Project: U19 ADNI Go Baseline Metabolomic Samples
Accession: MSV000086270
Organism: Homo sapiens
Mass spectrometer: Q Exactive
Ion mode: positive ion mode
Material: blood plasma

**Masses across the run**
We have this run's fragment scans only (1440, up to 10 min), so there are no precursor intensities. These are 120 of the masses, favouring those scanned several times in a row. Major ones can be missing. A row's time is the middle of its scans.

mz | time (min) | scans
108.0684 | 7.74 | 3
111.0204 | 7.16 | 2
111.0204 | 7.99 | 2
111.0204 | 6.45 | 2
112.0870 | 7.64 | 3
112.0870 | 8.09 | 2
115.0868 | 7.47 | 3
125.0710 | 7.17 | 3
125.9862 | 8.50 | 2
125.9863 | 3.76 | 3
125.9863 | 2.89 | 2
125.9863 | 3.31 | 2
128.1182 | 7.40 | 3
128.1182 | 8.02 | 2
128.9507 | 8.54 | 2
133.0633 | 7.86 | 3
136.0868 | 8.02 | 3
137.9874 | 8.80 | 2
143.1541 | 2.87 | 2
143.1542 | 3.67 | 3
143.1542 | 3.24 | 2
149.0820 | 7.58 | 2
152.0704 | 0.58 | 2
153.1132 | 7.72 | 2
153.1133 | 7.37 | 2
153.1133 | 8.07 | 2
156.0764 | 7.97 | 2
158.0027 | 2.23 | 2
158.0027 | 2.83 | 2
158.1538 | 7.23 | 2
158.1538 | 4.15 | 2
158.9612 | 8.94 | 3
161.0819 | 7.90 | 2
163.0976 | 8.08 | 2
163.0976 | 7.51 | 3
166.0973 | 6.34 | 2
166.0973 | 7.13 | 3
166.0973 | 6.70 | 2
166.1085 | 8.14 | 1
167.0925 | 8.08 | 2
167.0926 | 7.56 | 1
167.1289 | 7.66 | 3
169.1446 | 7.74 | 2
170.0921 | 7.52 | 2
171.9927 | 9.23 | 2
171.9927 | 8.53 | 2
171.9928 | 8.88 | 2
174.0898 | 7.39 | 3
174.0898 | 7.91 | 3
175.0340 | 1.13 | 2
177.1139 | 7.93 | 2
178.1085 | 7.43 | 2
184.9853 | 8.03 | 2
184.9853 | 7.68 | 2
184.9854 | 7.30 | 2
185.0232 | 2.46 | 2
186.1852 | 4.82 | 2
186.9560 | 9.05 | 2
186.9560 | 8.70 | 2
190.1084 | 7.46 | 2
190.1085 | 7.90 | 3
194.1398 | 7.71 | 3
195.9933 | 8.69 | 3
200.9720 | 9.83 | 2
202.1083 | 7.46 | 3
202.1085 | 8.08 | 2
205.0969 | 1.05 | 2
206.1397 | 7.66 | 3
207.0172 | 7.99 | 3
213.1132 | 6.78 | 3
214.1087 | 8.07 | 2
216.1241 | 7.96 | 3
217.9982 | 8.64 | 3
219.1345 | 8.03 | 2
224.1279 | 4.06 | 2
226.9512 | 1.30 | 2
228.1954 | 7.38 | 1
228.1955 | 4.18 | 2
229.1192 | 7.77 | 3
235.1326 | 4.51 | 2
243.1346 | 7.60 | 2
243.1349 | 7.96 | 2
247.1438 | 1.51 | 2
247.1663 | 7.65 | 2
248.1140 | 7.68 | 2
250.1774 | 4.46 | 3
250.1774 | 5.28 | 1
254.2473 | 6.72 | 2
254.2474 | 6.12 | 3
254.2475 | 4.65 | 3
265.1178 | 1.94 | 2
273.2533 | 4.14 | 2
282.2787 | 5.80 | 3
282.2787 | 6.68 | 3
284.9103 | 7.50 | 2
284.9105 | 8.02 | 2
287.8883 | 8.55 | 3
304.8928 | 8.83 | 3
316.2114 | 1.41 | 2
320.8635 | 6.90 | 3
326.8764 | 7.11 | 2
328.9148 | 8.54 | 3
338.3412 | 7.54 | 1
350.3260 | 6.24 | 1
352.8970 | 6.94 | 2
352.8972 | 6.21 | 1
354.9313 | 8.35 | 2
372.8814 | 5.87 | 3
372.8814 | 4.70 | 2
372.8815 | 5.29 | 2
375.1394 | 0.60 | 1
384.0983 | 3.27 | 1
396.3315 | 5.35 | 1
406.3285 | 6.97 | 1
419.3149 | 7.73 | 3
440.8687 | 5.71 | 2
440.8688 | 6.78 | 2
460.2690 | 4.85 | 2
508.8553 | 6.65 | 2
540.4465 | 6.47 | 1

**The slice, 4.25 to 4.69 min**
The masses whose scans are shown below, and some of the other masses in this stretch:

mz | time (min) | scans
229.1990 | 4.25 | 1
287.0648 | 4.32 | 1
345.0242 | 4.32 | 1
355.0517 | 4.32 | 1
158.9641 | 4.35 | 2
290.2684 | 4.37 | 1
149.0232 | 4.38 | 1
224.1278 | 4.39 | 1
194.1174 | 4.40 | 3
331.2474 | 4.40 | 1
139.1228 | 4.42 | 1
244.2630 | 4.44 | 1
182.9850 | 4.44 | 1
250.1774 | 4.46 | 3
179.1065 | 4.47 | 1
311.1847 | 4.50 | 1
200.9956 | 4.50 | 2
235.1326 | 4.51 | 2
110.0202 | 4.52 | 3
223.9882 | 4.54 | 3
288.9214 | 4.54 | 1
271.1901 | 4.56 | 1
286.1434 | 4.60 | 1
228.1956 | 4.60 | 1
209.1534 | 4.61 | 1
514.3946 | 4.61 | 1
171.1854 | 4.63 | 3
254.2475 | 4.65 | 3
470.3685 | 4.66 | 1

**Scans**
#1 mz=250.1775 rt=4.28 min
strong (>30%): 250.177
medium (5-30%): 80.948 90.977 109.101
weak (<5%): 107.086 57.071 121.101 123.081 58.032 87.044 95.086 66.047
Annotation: The ion is C13H25NNaO2+. This ion alone may not settle the call.

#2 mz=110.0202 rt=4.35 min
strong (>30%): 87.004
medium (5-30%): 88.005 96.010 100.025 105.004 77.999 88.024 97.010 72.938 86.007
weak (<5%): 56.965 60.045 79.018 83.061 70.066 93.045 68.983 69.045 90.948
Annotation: Likely inorganic or metal-containing ion. Estimated probability 0.91.

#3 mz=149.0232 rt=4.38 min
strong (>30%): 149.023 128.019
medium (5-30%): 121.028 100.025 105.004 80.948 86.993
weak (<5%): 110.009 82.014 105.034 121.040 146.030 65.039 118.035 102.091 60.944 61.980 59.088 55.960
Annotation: The ion is C8H5O3+.

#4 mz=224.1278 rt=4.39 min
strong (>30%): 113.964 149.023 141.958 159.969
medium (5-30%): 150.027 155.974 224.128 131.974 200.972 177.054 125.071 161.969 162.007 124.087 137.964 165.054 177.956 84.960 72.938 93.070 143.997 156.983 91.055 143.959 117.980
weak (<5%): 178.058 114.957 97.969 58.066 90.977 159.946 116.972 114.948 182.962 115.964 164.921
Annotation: Tentative composition C12H18NO3+. This spectrum alone may not be enough to confirm it. Much of the strong signal is not assigned to this ion.

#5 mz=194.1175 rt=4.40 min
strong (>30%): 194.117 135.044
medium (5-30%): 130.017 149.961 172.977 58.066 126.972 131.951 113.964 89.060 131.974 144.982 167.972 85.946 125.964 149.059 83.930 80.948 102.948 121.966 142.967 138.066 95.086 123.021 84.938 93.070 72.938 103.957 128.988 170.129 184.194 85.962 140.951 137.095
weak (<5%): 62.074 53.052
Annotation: The ion is C11H16NO2+. A better scan would help confirm this.

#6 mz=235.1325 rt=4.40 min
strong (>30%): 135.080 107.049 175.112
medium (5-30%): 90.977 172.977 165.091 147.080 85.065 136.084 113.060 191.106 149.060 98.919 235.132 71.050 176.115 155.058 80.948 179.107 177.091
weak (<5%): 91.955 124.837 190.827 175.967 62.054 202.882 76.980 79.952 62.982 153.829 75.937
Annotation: Ion C14H19O3+, likely [M+H]+ of C14H18O3; structure open. Estimated probability 0.82.
Assigned peaks: m/z 235.132 C14H19O3+ precursor; m/z 191.106 C12H15O2+; m/z 179.107 C11H15O2+; m/z 177.091 C11H13O2+; m/z 175.112 C12H15O+; m/z 165.091 C10H13O2+; m/z 149.060 C9H9O2+; m/z 147.080 C10H11O+; m/z 135.080 C9H11O+; m/z 113.060 C6H9O2+; m/z 107.049 C7H7O+; m/z 85.065 C5H9O+; m/z 71.050 C4H7O+

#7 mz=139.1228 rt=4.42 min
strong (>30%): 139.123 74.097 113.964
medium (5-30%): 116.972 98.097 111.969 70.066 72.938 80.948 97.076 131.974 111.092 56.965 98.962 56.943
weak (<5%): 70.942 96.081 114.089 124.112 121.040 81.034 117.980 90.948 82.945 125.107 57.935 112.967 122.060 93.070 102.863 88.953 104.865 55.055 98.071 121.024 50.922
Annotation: Tentative composition C8H15N2+. This spectrum alone may not be enough to confirm it.

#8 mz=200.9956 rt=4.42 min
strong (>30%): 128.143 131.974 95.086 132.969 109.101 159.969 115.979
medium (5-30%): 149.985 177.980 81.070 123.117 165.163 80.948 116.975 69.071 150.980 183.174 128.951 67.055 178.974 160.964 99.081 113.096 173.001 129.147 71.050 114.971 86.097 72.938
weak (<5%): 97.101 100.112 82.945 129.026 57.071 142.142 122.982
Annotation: Likely metal adduct ion. Estimated probability 0.65.

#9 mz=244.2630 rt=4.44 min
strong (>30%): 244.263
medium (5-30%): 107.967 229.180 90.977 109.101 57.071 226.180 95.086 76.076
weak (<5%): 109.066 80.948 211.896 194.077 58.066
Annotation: Tentative composition C15H34NO+.

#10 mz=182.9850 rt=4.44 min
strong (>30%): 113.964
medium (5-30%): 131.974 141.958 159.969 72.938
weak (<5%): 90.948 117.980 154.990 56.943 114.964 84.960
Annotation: Likely inorganic or metal-containing ion. Estimated probability 0.80.

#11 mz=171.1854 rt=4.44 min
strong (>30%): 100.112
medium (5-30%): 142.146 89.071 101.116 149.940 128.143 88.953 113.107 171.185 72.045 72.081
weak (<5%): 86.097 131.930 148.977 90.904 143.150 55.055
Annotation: Ion C10H23N2+, likely [M+H]+ of C10H22N2; structure open. Estimated probability 0.89.
Assigned peaks: m/z 171.185 C10H23N2+ precursor; m/z 128.143 C8H18N+; m/z 113.107 C6H13N2+; m/z 100.112 C6H14N+; m/z 72.081 C4H10N+
Chance of each structure for C10H22N2 [M+H]+: 0.17 N,N,N',N'-tetraethylethene-1,2-diamine, CCN(C=CN(CC)CC)CC; 0.83 not listed

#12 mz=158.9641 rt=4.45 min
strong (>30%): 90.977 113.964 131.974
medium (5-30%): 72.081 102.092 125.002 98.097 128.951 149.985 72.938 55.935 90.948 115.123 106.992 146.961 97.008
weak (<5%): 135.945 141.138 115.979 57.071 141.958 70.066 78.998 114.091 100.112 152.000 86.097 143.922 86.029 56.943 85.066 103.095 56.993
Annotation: Likely salt cluster ion. Estimated probability 0.80.

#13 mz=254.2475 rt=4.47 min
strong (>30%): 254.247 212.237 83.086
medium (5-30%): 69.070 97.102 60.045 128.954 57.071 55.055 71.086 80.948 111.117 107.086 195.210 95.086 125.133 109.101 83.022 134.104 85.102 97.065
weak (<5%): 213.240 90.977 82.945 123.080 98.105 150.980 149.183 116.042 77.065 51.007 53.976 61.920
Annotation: Ion C16H32NO+, likely [M+H]+ of C16H31NO; structure open. Estimated probability 0.78.
Assigned peaks: m/z 254.247 C16H32NO+ precursor; m/z 212.237 C14H30N+; m/z 195.210 C14H27+; m/z 125.133 C9H17+; m/z 123.080 C8H11O+; m/z 111.117 C8H15+; m/z 109.101 C8H13+; m/z 107.086 C8H11+; m/z 97.102 C7H13+; m/z 97.065 C6H9O+; m/z 95.086 C7H11+; m/z 85.102 C6H13+; m/z 83.086 C6H11+; m/z 71.086 C5H11+; m/z 69.070 C5H9+; m/z 60.045 C2H6NO+; m/z 57.071 C4H9+; m/z 55.055 C4H7+

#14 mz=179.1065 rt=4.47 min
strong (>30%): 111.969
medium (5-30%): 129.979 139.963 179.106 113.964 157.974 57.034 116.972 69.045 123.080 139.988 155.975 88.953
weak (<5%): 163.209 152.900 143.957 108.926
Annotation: The ion is C11H15O2+. A better scan would help confirm this. Much of the strong signal is not assigned to this ion.

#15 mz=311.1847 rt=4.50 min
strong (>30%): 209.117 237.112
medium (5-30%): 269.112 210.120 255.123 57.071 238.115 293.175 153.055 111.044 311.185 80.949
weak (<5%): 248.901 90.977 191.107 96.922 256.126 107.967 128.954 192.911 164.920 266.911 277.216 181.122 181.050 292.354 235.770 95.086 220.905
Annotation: Ion C17H27O5+, likely [M+H]+ of C17H26O5; structure open. Estimated probability 0.80.
Assigned peaks: m/z 311.185 C17H27O5+ precursor; m/z 293.175 C17H25O4+; m/z 255.123 C13H19O5+; m/z 237.112 C13H17O4+; m/z 209.117 C12H17O3+; m/z 191.107 C12H15O2+; m/z 153.055 C8H9O3+; m/z 111.044 C6H7O2+; m/z 57.071 C4H9+

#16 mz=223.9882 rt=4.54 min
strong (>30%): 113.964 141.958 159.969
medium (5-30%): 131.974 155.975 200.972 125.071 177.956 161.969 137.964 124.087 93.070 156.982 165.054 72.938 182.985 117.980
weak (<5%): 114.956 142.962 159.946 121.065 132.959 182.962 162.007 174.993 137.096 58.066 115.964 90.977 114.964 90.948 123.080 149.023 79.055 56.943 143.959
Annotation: Likely inorganic or metal-containing ion. Estimated probability 0.80.

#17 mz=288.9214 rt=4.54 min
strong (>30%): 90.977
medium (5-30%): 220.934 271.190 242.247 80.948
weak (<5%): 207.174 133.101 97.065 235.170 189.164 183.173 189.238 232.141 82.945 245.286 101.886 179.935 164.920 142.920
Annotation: Likely inorganic or metal-containing ion. Estimated probability 0.80.

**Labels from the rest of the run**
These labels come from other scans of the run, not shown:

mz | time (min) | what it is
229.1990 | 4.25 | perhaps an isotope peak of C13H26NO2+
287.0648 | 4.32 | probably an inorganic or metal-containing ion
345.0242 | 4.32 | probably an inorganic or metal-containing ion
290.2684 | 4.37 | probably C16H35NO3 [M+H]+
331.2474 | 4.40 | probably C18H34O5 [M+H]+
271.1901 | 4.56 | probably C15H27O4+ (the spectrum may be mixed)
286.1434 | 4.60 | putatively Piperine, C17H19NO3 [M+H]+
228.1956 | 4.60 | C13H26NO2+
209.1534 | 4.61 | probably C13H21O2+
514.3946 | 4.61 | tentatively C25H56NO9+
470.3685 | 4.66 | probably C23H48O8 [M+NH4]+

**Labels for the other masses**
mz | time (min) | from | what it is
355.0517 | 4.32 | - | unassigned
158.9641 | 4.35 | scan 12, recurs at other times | probably a salt cluster ion (perhaps background, or a peak's tail)
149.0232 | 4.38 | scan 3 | probably C8H5O3+
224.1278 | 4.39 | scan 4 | tentatively C12H18NO3+ (the spectrum may be mixed)
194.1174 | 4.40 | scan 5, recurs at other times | probably C11H16NO2+ (perhaps background, or a peak's tail)
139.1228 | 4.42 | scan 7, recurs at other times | tentatively C8H15N2+ (perhaps background, or a peak's tail)
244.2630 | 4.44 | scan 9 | tentatively C15H34NO+
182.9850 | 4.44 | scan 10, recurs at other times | probably an inorganic or metal-containing ion (perhaps background, or a peak's tail)
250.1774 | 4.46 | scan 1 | probably C13H25NNaO2+
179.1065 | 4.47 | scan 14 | probably C11H15O2+ (the spectrum may be mixed)
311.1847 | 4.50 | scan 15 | probably C17H26O5 [M+H]+
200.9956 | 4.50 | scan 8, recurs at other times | probably a metal adduct ion (perhaps background, or a peak's tail)
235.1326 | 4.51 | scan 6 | probably C14H18O3 [M+H]+
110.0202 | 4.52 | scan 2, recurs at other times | probably an inorganic or metal-containing ion (perhaps background, or a peak's tail)
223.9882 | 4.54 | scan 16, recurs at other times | probably an inorganic or metal-containing ion (perhaps background, or a peak's tail)
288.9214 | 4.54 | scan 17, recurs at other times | probably an inorganic or metal-containing ion (perhaps background, or a peak's tail)
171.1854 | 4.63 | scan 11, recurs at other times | probably C10H22N2 [M+H]+ (perhaps background, or a peak's tail)
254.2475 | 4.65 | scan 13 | probably C16H31NO [M+H]+